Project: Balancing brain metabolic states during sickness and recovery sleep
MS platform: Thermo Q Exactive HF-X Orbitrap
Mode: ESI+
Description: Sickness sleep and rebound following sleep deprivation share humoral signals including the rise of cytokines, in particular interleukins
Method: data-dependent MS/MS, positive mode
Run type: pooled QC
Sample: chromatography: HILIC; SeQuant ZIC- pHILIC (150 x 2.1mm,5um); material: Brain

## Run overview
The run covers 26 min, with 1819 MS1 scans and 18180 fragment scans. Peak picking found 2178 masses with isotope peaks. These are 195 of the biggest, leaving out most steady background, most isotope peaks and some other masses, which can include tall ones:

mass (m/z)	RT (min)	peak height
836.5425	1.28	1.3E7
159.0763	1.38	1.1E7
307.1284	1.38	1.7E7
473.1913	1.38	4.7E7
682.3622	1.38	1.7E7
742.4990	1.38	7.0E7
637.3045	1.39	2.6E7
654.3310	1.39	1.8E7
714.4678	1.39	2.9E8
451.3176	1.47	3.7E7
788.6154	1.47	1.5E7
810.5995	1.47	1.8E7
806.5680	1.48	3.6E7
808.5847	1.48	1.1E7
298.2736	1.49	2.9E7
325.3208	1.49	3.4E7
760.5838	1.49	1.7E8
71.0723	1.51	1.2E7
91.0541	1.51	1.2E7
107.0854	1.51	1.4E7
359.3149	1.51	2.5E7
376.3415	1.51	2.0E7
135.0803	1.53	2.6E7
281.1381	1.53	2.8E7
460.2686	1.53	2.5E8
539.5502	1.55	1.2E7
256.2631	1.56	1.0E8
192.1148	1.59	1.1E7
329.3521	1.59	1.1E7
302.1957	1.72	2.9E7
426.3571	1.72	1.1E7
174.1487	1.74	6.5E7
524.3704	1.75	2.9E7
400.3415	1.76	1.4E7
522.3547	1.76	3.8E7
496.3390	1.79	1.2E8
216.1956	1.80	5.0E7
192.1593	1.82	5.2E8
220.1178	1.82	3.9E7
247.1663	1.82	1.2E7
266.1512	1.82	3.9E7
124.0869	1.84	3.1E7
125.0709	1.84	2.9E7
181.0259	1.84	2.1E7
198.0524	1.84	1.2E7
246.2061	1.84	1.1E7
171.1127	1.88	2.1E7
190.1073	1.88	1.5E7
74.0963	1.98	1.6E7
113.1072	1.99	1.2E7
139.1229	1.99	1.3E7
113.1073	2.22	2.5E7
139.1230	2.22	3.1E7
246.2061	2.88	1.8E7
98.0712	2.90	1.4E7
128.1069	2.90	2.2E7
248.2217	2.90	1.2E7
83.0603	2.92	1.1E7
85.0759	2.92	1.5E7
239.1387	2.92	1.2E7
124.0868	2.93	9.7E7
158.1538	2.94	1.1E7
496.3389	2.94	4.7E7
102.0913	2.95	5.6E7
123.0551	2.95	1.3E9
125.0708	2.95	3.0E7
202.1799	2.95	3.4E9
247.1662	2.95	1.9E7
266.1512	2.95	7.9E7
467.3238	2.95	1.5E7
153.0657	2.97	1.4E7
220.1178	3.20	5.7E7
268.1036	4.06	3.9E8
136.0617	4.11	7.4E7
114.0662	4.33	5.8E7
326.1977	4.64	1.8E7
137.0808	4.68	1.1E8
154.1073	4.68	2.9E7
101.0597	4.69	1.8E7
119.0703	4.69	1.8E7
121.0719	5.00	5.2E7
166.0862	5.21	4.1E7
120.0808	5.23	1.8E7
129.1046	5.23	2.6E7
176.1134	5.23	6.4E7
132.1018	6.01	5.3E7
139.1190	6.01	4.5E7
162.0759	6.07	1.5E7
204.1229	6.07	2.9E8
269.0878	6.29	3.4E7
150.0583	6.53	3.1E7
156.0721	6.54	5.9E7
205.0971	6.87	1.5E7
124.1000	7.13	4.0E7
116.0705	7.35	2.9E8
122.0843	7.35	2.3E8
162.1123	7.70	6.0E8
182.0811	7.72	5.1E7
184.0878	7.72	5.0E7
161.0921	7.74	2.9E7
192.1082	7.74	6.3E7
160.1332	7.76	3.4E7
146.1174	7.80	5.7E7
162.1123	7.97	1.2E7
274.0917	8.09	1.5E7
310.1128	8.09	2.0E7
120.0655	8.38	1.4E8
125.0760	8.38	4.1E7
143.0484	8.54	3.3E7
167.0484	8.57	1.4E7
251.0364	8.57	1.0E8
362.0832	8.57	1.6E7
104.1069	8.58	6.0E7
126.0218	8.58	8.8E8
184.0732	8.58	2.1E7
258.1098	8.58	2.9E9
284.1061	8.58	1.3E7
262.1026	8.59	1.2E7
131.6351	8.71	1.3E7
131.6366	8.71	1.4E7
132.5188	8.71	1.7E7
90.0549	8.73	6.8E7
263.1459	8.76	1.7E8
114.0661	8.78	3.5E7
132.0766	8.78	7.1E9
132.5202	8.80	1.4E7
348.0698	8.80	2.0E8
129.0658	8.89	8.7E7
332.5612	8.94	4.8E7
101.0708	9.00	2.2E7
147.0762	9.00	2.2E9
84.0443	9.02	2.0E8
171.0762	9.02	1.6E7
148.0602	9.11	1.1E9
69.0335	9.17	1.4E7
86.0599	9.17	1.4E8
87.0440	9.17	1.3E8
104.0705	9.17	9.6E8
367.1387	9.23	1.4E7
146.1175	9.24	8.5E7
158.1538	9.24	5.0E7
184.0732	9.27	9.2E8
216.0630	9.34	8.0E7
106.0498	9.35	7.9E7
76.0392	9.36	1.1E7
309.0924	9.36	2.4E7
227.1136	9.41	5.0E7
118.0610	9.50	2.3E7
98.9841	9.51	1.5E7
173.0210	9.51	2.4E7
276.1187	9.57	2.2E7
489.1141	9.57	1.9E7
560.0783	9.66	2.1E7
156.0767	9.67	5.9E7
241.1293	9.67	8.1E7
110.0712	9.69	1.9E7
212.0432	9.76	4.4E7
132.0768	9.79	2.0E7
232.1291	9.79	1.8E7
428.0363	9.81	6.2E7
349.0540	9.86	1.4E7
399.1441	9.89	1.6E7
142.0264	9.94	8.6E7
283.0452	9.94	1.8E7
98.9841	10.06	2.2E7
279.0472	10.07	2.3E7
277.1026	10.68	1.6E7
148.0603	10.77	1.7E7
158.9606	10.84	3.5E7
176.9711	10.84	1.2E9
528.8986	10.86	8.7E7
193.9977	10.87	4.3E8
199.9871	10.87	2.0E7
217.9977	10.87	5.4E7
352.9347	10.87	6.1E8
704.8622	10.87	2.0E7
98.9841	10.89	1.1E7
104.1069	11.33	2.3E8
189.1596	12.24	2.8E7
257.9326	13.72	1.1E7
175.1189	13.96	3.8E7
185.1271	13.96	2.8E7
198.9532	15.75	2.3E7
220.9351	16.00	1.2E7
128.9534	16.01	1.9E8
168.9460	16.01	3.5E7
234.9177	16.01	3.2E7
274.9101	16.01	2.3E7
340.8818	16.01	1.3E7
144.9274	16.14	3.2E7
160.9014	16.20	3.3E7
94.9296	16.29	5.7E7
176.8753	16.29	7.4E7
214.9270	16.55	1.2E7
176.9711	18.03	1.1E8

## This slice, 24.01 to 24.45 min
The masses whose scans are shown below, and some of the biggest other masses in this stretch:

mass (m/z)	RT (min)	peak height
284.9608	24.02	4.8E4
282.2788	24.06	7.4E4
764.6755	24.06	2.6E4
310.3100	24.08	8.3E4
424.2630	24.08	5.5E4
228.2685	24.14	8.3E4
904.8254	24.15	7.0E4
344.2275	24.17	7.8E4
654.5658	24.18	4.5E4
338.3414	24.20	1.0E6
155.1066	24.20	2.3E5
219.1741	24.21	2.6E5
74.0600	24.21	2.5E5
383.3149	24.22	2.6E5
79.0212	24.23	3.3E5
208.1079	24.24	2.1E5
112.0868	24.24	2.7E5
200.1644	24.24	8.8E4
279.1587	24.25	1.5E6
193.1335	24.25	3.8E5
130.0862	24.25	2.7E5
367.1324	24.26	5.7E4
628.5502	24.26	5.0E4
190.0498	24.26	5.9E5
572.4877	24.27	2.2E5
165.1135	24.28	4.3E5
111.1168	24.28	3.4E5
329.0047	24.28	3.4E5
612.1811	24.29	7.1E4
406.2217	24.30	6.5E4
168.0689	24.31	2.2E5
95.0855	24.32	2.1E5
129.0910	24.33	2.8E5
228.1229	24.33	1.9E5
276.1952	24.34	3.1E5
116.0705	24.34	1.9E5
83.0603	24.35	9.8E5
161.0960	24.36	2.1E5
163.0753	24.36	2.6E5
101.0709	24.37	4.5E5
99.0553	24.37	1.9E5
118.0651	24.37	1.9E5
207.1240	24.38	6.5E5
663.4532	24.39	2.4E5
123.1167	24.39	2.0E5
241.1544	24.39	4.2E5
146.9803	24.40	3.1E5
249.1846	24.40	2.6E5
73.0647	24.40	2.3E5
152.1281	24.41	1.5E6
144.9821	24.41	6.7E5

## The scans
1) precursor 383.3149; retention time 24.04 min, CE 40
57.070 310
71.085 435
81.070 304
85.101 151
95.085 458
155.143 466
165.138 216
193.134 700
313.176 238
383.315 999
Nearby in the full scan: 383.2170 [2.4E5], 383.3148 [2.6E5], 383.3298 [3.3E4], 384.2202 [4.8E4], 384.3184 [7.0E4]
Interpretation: Best ion formula, uncertain: C23H43O4+. May be an in-source fragment. The spectrum may be mixed.
Peaks:
- 57.070 C4H9+
- 71.085 C5H11+
- 81.070 C6H9+
- 85.101 C6H13+
- 95.085 C7H11+
- 155.143 C10H19O+
- 383.315 precursor

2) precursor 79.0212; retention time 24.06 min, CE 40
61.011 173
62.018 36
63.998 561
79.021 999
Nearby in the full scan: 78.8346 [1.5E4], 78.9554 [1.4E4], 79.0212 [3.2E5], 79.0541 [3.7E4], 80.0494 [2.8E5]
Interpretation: Tentatively Dimethyl sulfoxide, C[S+](C)[O-] (C2H6OS, [M+H]+).
Peaks:
- 61.011 C2H5S+ (H2O lost)
- 79.021 precursor
Possible structures for C2H6OS [M+H]+ (probability):
- Dimethyl sulfoxide, C[S+](C)[O-] (65%)
- something else (35%)

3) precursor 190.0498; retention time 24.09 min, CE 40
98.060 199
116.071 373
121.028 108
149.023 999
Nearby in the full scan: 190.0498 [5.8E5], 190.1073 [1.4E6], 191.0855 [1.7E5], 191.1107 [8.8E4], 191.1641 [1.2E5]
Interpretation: Best ion formula, uncertain: C10H8NO3+. The spectrum may be mixed.
Peaks:
- 121.028 C7H5O2+ (C3H3NO lost)
- 149.023 C8H5O3+ (C2H3N lost)

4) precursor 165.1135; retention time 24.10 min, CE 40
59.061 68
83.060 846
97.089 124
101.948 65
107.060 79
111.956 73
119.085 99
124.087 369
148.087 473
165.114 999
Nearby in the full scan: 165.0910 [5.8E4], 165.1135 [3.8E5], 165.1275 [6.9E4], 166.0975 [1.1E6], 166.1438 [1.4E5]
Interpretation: Composition C8H13N4+; not identified further.
Peaks:
- 59.061 C2H7N2+ (C6H6N2 lost)
- 83.060 C4H7N2+ (C4H6N2 lost)
- 107.060 C6H7N2+ (C2H6N2 lost)
- 124.087 C6H10N3+ (C2H3N lost)
- 148.087 C8H10N3+ (NH3 lost)
- 165.114 precursor

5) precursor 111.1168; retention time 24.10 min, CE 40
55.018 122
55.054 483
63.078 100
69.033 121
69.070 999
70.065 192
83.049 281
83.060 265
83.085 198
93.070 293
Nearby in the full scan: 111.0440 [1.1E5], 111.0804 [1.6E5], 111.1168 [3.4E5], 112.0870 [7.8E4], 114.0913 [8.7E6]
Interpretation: Neutral losses: C3H6 to 69.070, C4H8 to 55.054. Fragments with one fitting formula: 83.085 C6H11+, 69.070 C5H9+, 55.054 C4H7+. No confident formula. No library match. The spectrum may be mixed.

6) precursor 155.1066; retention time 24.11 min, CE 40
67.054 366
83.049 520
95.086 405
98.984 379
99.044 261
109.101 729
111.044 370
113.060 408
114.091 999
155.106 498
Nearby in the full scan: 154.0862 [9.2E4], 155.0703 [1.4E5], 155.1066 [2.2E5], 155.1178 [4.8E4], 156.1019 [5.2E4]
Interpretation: Likely formula C9H14O2 ([M+H]+, ion C9H15O2+). The spectrum may be mixed.
Peaks:
- 67.054 C5H7+ (C4H8O2 lost)
- 83.049 C5H7O+ (C4H8O lost)
- 95.086 C7H11+ (C2H4O2 lost)
- 99.044 C5H7O2+ (C4H8 lost)
- 109.101 C8H13+ (CH2O2 lost)
- 111.044 C6H7O2+ (C3H8 lost)
- 113.060 C6H9O2+ (C3H6 lost)
- 155.106 precursor

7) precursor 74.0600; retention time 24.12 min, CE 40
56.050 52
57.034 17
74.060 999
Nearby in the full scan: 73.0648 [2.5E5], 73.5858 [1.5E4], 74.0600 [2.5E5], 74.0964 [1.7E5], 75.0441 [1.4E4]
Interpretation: Likely formula C3H7NO ([M+H]+, ion C3H8NO+).
Peaks:
- 56.050 C3H6N+ (H2O lost)
- 57.034 C3H5O+ (NH3 lost)
- 74.060 precursor
Possible structures for C3H7NO [M+H]+ (probability):
- Aminoacetone, CC(=O)CN (13%)
- Propanamide, CCC(N)=O (4%)
- 3-Aminopropanal, NCCC=O (3%)
- something else (80%)

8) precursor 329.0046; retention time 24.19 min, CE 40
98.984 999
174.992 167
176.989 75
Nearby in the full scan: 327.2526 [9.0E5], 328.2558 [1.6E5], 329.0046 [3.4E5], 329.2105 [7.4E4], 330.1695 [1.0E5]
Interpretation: Formula C6H10N4O8P2 ([M+H]+), rings plus double bonds: 5. No structure assigned.
Peaks:
- 98.984 H4O4P+

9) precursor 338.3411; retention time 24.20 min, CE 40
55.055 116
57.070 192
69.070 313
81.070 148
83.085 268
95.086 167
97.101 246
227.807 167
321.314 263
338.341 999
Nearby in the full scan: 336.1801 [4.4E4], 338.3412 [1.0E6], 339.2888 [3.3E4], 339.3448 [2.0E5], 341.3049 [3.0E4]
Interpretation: [M+H]+ of FA 22:1 amide, C22H43NO; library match, given at the level the spectrum supports.
Peaks:
- 55.055 C4H7+
- 57.070 C4H9+
- 69.070 C5H9+
- 81.070 C6H9+
- 83.085 C6H11+
- 95.086 C7H11+
- 97.101 C7H13+
- 321.314 C22H41O+ (NH3 lost)
- 338.341 precursor

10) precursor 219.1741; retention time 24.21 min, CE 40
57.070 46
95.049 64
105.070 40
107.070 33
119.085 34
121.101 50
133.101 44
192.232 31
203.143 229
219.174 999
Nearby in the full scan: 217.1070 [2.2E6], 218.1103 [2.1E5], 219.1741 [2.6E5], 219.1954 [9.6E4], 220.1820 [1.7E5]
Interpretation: Composition C15H23O+; not identified further.
Peaks:
- 57.070 C4H9+ (C11H14O lost)
- 95.049 C6H7O+ (C9H16 lost)
- 105.070 C8H9+ (C7H14O lost)
- 119.085 C9H11+ (C6H12O lost)
- 121.101 C9H13+ (C6H10O lost)
- 133.101 C10H13+ (C5H10O lost)
- 203.143 C14H19O+ (CH4 lost)
- 219.174 precursor

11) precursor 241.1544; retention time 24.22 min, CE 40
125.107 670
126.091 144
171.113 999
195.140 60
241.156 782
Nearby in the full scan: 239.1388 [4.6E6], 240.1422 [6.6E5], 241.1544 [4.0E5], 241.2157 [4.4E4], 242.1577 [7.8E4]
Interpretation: Composition C12H21N2O3+; not identified further. Likely class: Carboxylic acids and derivatives.
Peaks:
- 125.107 C7H13N2+ (C5H8O3 lost)
- 126.091 C7H12NO+ (C5H9NO2 lost)
- 171.113 C8H15N2O2+ (C4H6O lost)
- 241.156 precursor

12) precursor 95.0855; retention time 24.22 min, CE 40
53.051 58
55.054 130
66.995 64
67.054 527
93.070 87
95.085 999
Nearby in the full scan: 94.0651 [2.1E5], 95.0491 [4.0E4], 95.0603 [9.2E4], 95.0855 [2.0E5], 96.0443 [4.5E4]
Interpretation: Composition C7H11+; not identified further. May be an in-source fragment.
Peaks:
- 55.054 C4H7+ (C3H4 lost)
- 67.054 C5H7+ (C2H4 lost)
- 95.085 precursor

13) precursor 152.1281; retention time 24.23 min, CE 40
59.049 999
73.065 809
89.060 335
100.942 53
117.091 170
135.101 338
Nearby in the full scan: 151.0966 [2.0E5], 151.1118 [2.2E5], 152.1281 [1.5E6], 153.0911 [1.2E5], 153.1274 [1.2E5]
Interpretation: Likely formula C6H14O3 ([M+NH4]+, ion C6H18NO3+). Likely class: Organooxygen compounds.
Peaks:
- 59.049 C3H7O+
- 73.065 C4H9O+
- 89.060 C4H9O2+
- 117.091 C6H13O2+ (H2O + NH3 lost)
- 135.101 C6H15O3+ (NH3 lost)

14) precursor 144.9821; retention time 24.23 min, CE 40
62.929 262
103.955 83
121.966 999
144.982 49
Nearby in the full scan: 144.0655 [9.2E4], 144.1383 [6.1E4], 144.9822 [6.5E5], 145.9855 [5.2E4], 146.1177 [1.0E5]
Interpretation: Reads as inorganic or metal-containing ion.

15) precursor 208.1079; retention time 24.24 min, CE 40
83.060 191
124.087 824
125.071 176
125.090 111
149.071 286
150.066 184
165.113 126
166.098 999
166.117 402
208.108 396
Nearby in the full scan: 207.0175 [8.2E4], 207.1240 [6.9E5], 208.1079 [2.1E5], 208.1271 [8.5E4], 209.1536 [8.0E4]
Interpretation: Composition C10H14N3O2+; not identified further.
Peaks:
- 83.060 C4H7N2+ (C6H7NO2 lost)
- 124.087 C6H10N3+ (C4H4O2 lost)
- 125.071 C6H9N2O+ (C4H5NO lost)
- 149.071 C8H9N2O+ (C2H5NO lost)
- 150.066 C7H8N3O+ (C3H6O lost)
- 166.098 C8H12N3O+ (C2H2O lost)
- 208.108 precursor

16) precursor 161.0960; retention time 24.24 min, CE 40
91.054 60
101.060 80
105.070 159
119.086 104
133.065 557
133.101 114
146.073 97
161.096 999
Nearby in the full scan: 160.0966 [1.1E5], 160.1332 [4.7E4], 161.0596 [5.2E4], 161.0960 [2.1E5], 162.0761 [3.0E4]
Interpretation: Composition C11H13O+; not identified further.
Peaks:
- 91.054 C7H7+ (C4H6O lost)
- 105.070 C8H9+ (C3H4O lost)
- 119.086 C9H11+ (C2H2O lost)
- 133.065 C9H9O+ (C2H4 lost)
- 133.101 C10H13+ (CO lost)
- 146.073 C10H10O+•
- 161.096 precursor

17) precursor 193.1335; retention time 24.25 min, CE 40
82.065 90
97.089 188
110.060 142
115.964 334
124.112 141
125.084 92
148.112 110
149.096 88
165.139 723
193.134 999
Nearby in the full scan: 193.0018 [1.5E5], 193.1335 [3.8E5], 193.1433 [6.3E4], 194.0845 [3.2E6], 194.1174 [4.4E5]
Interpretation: Composition C11H17N2O+; not identified further.
Peaks:
- 82.065 C5H8N+ (C6H9NO lost)
- 110.060 C6H8NO+ (C5H9N lost)
- 124.112 C8H14N+ (C3H3NO lost)
- 148.112 C10H14N+ (CH3NO lost)
- 149.096 C10H13O+ (CH4N2 lost)
- 165.139 C10H17N2+ (CO lost)
- 193.134 precursor

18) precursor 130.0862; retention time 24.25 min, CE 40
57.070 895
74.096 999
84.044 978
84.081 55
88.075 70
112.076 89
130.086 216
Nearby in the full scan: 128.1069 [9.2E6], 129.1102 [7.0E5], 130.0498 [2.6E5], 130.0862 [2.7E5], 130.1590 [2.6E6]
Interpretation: Likely formula C6H11NO2 ([M+H]+, ion C6H12NO2+).
Peaks:
- 57.070 C4H9+ (C2H3NO2 lost)
- 74.096 C4H12N+ (C2O2 lost)
- 84.044 C4H6NO+ (C2H6O lost)
- 84.081 C5H10N+ (CH2O2 lost)
- 88.075 C4H10NO+ (C2H2O lost)
- 112.076 C6H10NO+ (H2O lost)
- 130.086 precursor
Possible structures for C6H11NO2 [M+H]+ (probability):
- Pipecolic acid, O=C(O)C1CCCCN1 (37%)
- N-(2-methylpropyl)-2-oxoacetamide, CC(C)CNC(=O)C=O (4%)
- something else (59%)

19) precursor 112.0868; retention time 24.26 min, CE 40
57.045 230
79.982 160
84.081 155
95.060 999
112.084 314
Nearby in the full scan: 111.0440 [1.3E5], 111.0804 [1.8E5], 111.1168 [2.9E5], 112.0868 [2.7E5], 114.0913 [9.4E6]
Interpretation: Likely formula C5H9N3 ([M+H]+, ion C5H10N3+).
Peaks:
- 57.045 C2H5N2+ (C3H5N lost)
- 95.060 C5H7N2+ (NH3 lost)
Possible structures for C5H9N3 [M+H]+ (probability):
- Histamine, NCCc1c[nH]cn1 (15%)
- 5-imino-3,4-dihydro-2H-pyridin-6-amine, N=C1CCCN=C1N (3%)
- something else (82%)

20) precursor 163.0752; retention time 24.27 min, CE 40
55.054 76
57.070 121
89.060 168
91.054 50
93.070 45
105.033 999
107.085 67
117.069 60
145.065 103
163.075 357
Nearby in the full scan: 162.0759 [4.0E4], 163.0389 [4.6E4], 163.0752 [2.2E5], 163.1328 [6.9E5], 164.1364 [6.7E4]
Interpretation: Composition C10H11O2+; not identified further.
Peaks:
- 55.054 C4H7+ (C6H4O2 lost)
- 91.054 C7H7+ (C3H4O2 lost)
- 93.070 C7H9+ (C3H2O2 lost)
- 105.033 C7H5O+ (C3H6O lost)
- 107.085 C8H11+ (C2O2 lost)
- 117.069 C9H9+ (CH2O2 lost)
- 145.065 C10H9O+ (H2O lost)
- 163.075 precursor
Possible structures for C10H10O2 [M+H]+ (probability):
- Benzoylacetone, CC(=O)CC(=O)c1ccccc1 (18%)
- something else (82%)

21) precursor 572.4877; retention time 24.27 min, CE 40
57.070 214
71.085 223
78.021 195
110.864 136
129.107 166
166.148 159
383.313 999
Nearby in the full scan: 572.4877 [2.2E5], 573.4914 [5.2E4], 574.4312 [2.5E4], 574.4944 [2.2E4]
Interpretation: Lipid: TG 30:0 (C33H62O6, [M+NH4]+).
Peaks:
- 57.070 C4H9+
- 71.085 C5H11+

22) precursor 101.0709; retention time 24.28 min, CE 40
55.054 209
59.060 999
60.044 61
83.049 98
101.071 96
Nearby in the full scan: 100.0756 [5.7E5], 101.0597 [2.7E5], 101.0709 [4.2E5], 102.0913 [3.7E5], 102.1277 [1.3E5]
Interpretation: Likely formula C4H8N2O ([M+H]+, ion C4H9N2O+).
Peaks:
- 59.060 C2H7N2+ (C2H2O lost)
- 60.044 C2H6NO+ (C2H3N lost)
- 101.071 precursor

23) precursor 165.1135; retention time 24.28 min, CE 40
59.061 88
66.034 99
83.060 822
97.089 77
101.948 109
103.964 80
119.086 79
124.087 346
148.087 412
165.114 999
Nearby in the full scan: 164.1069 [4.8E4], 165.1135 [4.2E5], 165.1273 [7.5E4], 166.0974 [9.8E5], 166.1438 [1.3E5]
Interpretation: Composition C8H13N4+; not identified further. May be an in-source fragment.
Peaks:
- 59.061 C2H7N2+ (C6H6N2 lost)
- 66.034 C4H4N+ (C4H9N3 lost)
- 83.060 C4H7N2+ (C4H6N2 lost)
- 124.087 C6H10N3+ (C2H3N lost)
- 148.087 C8H10N3+ (NH3 lost)
- 165.114 precursor

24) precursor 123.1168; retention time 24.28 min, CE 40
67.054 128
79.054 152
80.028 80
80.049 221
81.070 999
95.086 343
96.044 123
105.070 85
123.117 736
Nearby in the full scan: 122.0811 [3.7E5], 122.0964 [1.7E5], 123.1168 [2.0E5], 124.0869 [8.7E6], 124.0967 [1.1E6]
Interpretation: Composition C9H15+; not identified further.
Peaks:
- 67.054 C5H7+ (C4H8 lost)
- 79.054 C6H7+ (C3H8 lost)
- 81.070 C6H9+ (C3H6 lost)
- 95.086 C7H11+ (C2H4 lost)
- 123.117 precursor

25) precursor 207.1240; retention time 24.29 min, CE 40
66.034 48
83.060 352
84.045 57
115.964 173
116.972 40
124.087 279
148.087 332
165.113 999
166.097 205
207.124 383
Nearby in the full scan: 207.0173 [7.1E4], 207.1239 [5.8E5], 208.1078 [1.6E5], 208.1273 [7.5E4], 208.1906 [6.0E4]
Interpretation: Composition C10H15N4O+; not identified further.
Peaks:
- 66.034 C4H4N+ (C6H11N3O lost)
- 83.060 C4H7N2+ (C6H8N2O lost)
- 84.045 C4H6NO+ (C6H9N3 lost)
- 124.087 C6H10N3+ (C4H5NO lost)
- 148.087 C8H10N3+ (C2H5NO lost)
- 165.113 C8H13N4+ (C2H2O lost)
- 166.097 C8H12N3O+ (C2H3N lost)
- 207.124 precursor

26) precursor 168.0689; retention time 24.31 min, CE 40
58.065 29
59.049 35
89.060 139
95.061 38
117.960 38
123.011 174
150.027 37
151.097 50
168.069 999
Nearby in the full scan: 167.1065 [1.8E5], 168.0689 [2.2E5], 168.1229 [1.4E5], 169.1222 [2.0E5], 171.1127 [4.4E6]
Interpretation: Likely formula C5H13NO3S ([M+H]+, ion C5H14NO3S+). The spectrum may be mixed.
Peaks:
- 58.065 C3H8N+ (C2H6O3S lost)
- 59.049 C3H7O+ (C2H7NO2S lost)
- 89.060 C4H9O2+ (CH5NOS lost)
- 123.011 C3H7O3S+ (C2H7N lost)
- 168.069 precursor
Possible structures for C5H13NO3S [M+H]+ (probability):
- 3-(dimethylamino)propane-1-sulfonic acid, CN(C)CCCS(=O)(=O)O (29%)
- 3-(ethylamino)propane-1-sulfonic acid, CCNCCCS(=O)(=O)O (4%)
- something else (67%)

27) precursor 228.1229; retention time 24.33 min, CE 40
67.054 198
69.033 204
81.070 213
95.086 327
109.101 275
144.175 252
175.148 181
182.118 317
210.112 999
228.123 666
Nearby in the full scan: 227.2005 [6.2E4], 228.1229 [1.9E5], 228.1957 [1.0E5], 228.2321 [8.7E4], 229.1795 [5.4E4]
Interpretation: Composition C11H18NO4+; not identified further.
Peaks:
- 67.054 C5H7+ (C6H11NO4 lost)
- 69.033 C4H5O+ (C7H13NO3 lost)
- 81.070 C6H9+ (C5H9NO4 lost)
- 95.086 C7H11+ (C4H7NO4 lost)
- 109.101 C8H13+ (C3H5NO4 lost)
- 182.118 C10H16NO2+ (CH2O2 lost)
- 210.112 C11H16NO3+ (H2O lost)
- 228.123 precursor

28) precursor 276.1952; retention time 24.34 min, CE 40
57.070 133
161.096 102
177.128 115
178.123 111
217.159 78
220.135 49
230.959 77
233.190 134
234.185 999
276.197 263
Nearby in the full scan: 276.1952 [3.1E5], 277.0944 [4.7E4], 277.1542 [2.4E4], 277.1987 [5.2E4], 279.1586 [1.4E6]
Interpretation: Composition C17H26NO2+; not identified further.
Peaks:
- 57.070 C4H9+
- 161.096 C11H13O+ (C6H13NO lost)
- 177.128 C12H17O+ (C5H9NO lost)
- 178.123 C11H16NO+ (C6H10O lost)
- 217.159 C15H21O+ (C2H5NO lost)
- 233.190 C16H25O+ (HNCO lost)
- 234.185 C15H24NO+ (C2H2O lost)
- 276.197 precursor
Possible structures for C17H25NO2 [M+H]+ (probability):
- CC(C)(C)c1cc(C2CC(=O)N2)cc(C(C)(C)C)c1O (in silico) (10%)
- 3-(3,5-ditert-butyl-2-hydroxyphenyl)prop-2-enamide, CC(C)(C)c1cc(C=CC(N)=O)c(O)c(C(C)(C)C)c1 (3%)
- something else (87%)

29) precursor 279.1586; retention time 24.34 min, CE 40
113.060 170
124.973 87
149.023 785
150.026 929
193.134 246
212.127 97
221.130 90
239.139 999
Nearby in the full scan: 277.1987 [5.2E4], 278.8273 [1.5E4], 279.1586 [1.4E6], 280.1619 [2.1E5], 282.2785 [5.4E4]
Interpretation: Composition C16H23O4+; not identified further. Much of the strong signal is not assigned to this ion.

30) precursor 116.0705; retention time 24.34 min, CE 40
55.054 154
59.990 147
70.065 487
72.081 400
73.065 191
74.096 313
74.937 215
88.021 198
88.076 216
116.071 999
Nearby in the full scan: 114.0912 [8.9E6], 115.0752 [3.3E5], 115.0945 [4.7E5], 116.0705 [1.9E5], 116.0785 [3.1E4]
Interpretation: Composition C5H10NO2+; not identified further.
Peaks:
- 55.054 C4H7+ (CH3NO2 lost)
- 70.065 C4H8N+ (CH2O2 lost)
- 72.081 C4H10N+ (CO2 lost)
- 73.065 C4H9O+ (HNCO lost)
- 88.076 C4H10NO+ (CO lost)
- 116.071 precursor
Possible structures for C5H9NO2 [M+H]+ (probability):
- Proline, O=C(O)C1CCCN1 (19%)
- something else (81%)

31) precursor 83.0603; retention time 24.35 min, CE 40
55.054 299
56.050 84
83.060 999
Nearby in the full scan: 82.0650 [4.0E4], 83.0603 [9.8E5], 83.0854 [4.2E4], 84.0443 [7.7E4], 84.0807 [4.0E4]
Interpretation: Likely formula C4H6N2 ([M+H]+, ion C4H7N2+).

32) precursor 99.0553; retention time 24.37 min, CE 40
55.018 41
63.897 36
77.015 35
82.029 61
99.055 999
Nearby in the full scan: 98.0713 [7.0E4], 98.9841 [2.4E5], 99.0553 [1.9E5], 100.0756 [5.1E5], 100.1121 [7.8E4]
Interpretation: Likely formula C4H6N2O ([M+H]+, ion C4H7N2O+). The spectrum may be mixed.
Peaks:
- 55.018 C3H3O+ (CH4N2 lost)
- 82.029 C4H4NO+ (NH3 lost)
- 99.055 precursor
Possible structures for C4H6N2O [M+H]+ (probability):
- 2-oxocyclopropane-1-carboximidamide, N=C(N)C1CC1=O (6%)
- 2,5-dihydropyrimidin-5-ol, OC1C=NCN=C1 (4%)
- something else (90%)

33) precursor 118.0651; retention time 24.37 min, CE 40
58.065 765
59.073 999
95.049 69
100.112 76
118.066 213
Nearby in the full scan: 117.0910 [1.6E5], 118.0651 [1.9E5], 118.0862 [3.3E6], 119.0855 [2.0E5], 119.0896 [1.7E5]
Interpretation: Composition C8H8N+; not identified further. The spectrum may be mixed.

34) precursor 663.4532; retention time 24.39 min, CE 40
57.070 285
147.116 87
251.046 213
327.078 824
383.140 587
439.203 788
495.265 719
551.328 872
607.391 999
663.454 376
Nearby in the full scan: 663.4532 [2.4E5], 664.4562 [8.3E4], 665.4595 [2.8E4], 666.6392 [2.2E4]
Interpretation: Neutral losses: C4H8 to 607.391. Candidate ion formulas, none certain: C42H64O4P+, score 0.78. If right, neutral C42H63O4P, [M+H]+. Under C42H64O4P+: fragments: 607.391 C38H56O4P+, 551.328 C34H48O4P+, 495.265 C30H40O4P+, 439.203 C26H32O4P+, 383.140 C22H24O4P+, 327.078 C18H16O4P+, 251.046 C12H12O4P+, 147.116 C11H15+, 57.070 C4H9+. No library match.

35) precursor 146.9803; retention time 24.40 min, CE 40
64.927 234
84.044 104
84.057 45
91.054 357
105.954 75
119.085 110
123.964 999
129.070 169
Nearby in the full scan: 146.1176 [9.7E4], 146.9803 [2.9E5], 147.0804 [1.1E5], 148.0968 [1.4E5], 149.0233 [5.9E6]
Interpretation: No confident formula. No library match. The spectrum may be mixed.

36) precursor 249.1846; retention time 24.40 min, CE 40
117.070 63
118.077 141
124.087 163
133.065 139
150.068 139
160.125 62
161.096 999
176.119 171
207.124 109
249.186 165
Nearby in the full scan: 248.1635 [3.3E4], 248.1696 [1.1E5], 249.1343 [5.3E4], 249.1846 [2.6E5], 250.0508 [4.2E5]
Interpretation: Likely formula C16H24O2 ([M+H]+, ion C16H25O2+).
Peaks:
- 117.070 C9H9+ (C7H16O2 lost)
- 118.077 C9H10+•
- 133.065 C9H9O+ (C7H16O lost)
- 150.068 C9H10O2+•
- 161.096 C11H13O+ (C5H12O lost)
- 176.119 C12H16O+•
- 249.186 precursor

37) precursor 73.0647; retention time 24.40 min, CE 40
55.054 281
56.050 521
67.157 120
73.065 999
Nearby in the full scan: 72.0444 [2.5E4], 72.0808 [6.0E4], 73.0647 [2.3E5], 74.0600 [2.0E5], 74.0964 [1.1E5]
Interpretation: Likely formula C4H8O ([M+H]+, ion C4H9O+).

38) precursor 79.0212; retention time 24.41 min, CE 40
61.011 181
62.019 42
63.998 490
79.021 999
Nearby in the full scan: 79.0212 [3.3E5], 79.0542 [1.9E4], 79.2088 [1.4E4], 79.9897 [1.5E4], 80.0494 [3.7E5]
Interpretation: Tentatively Dimethyl sulfoxide, C[S+](C)[O-] (C2H6OS, [M+H]+).
Peaks:
- 61.011 C2H5S+ (H2O lost)
- 79.021 precursor
Possible structures for C2H6OS [M+H]+ (probability):
- Dimethyl sulfoxide, C[S+](C)[O-] (65%)
- something else (35%)

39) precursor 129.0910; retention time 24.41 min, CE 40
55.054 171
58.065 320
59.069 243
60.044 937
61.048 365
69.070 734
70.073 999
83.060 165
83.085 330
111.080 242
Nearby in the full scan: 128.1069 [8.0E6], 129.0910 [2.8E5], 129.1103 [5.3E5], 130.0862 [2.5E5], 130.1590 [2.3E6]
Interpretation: Neutral losses: CH2O2 to 83.085, C2H4O2 to 69.070. Fragments with one fitting formula: 111.080 C7H11O+, 83.085 C6H11+, 83.060 C4H7N2+, 69.070 C5H9+, 60.044 C2H6NO+, 58.065 C3H8N+, 55.054 C4H7+. No confident formula. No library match. The spectrum may be mixed.

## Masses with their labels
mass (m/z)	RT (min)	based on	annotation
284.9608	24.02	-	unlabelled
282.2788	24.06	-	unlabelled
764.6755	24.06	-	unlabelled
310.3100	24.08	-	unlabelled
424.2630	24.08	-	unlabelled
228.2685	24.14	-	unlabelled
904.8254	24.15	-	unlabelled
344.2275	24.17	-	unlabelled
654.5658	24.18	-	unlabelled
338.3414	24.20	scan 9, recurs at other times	putatively FA 22:1 amide, C22H43NO [M+H]+, usually a lab contaminant (perhaps background, or a peak's tail)
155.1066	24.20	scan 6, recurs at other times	probably C9H14O2 [M+H]+ (the spectrum may be mixed) (perhaps background, or a peak's tail)
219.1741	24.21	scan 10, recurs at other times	C15H23O+ (perhaps background, or a peak's tail)
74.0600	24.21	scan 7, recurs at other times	probably C3H7NO [M+H]+ (perhaps background, or a peak's tail)
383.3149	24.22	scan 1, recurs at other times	tentatively C23H43O4+ (the spectrum may be mixed) (perhaps background, or a peak's tail)
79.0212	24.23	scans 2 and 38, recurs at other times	tentatively Dimethyl sulfoxide, C2H6OS [M+H]+, usually a lab contaminant (perhaps background, or a peak's tail)
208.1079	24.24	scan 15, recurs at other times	C10H14N3O2+ (perhaps background, or a peak's tail)
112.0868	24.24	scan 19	probably C5H9N3 [M+H]+
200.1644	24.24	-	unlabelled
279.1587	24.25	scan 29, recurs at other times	probably C16H23O4+ (the spectrum may be mixed) (perhaps background, or a peak's tail)
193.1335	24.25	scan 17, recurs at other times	C11H17N2O+ (perhaps background, or a peak's tail)
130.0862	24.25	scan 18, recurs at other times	probably C6H11NO2 [M+H]+ (perhaps background, or a peak's tail)
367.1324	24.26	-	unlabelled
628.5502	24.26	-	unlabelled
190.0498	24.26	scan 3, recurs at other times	tentatively C10H8NO3+ (the spectrum may be mixed) (perhaps background, or a peak's tail)
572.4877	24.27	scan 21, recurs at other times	TG 30:0, C33H62O6 [M+NH4]+ (perhaps background, or a peak's tail)
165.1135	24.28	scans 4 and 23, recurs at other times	C8H13N4+ (perhaps background, or a peak's tail)
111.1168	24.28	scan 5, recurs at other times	unlabelled (perhaps background, or a peak's tail)
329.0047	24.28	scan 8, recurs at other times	probably C6H10N4O8P2 [M+H]+ (perhaps background, or a peak's tail)
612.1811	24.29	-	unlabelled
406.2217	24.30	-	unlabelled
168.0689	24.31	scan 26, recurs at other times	probably C5H13NO3S [M+H]+ (the spectrum may be mixed) (perhaps background, or a peak's tail)
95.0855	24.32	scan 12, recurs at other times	C7H11+ (perhaps background, or a peak's tail)
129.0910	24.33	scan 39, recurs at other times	unlabelled (perhaps background, or a peak's tail)
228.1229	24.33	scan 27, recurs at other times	C11H18NO4+ (perhaps background, or a peak's tail)
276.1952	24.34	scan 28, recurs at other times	C17H26NO2+ (perhaps background, or a peak's tail)
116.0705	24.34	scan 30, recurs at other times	C5H10NO2+ (perhaps background, or a peak's tail)
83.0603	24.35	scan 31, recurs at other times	probably C4H6N2 [M+H]+ (perhaps background, or a peak's tail)
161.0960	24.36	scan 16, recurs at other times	C11H13O+ (perhaps background, or a peak's tail)
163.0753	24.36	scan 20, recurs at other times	C10H11O2+ (perhaps background, or a peak's tail)
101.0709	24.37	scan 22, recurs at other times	probably C4H8N2O [M+H]+ (perhaps background, or a peak's tail)
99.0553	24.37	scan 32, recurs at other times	probably C4H6N2O [M+H]+ (the spectrum may be mixed) (perhaps background, or a peak's tail)
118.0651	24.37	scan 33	probably C8H8N+ (the spectrum may be mixed)
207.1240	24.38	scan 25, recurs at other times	C10H15N4O+ (perhaps background, or a peak's tail)
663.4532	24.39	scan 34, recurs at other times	unlabelled (perhaps background, or a peak's tail)
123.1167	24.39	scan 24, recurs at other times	C9H15+ (perhaps background, or a peak's tail)
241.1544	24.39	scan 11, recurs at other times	C12H21N2O3+ (perhaps background, or a peak's tail)
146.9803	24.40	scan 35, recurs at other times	unlabelled (perhaps background, or a peak's tail)
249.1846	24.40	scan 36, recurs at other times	probably C16H24O2 [M+H]+ (perhaps background, or a peak's tail)
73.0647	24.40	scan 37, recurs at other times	probably C4H8O [M+H]+ (perhaps background, or a peak's tail)
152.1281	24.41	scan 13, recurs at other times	probably C6H14O3 [M+NH4]+ (perhaps background, or a peak's tail)
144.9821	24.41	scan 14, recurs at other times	probably an inorganic or metal-containing ion (perhaps background, or a peak's tail)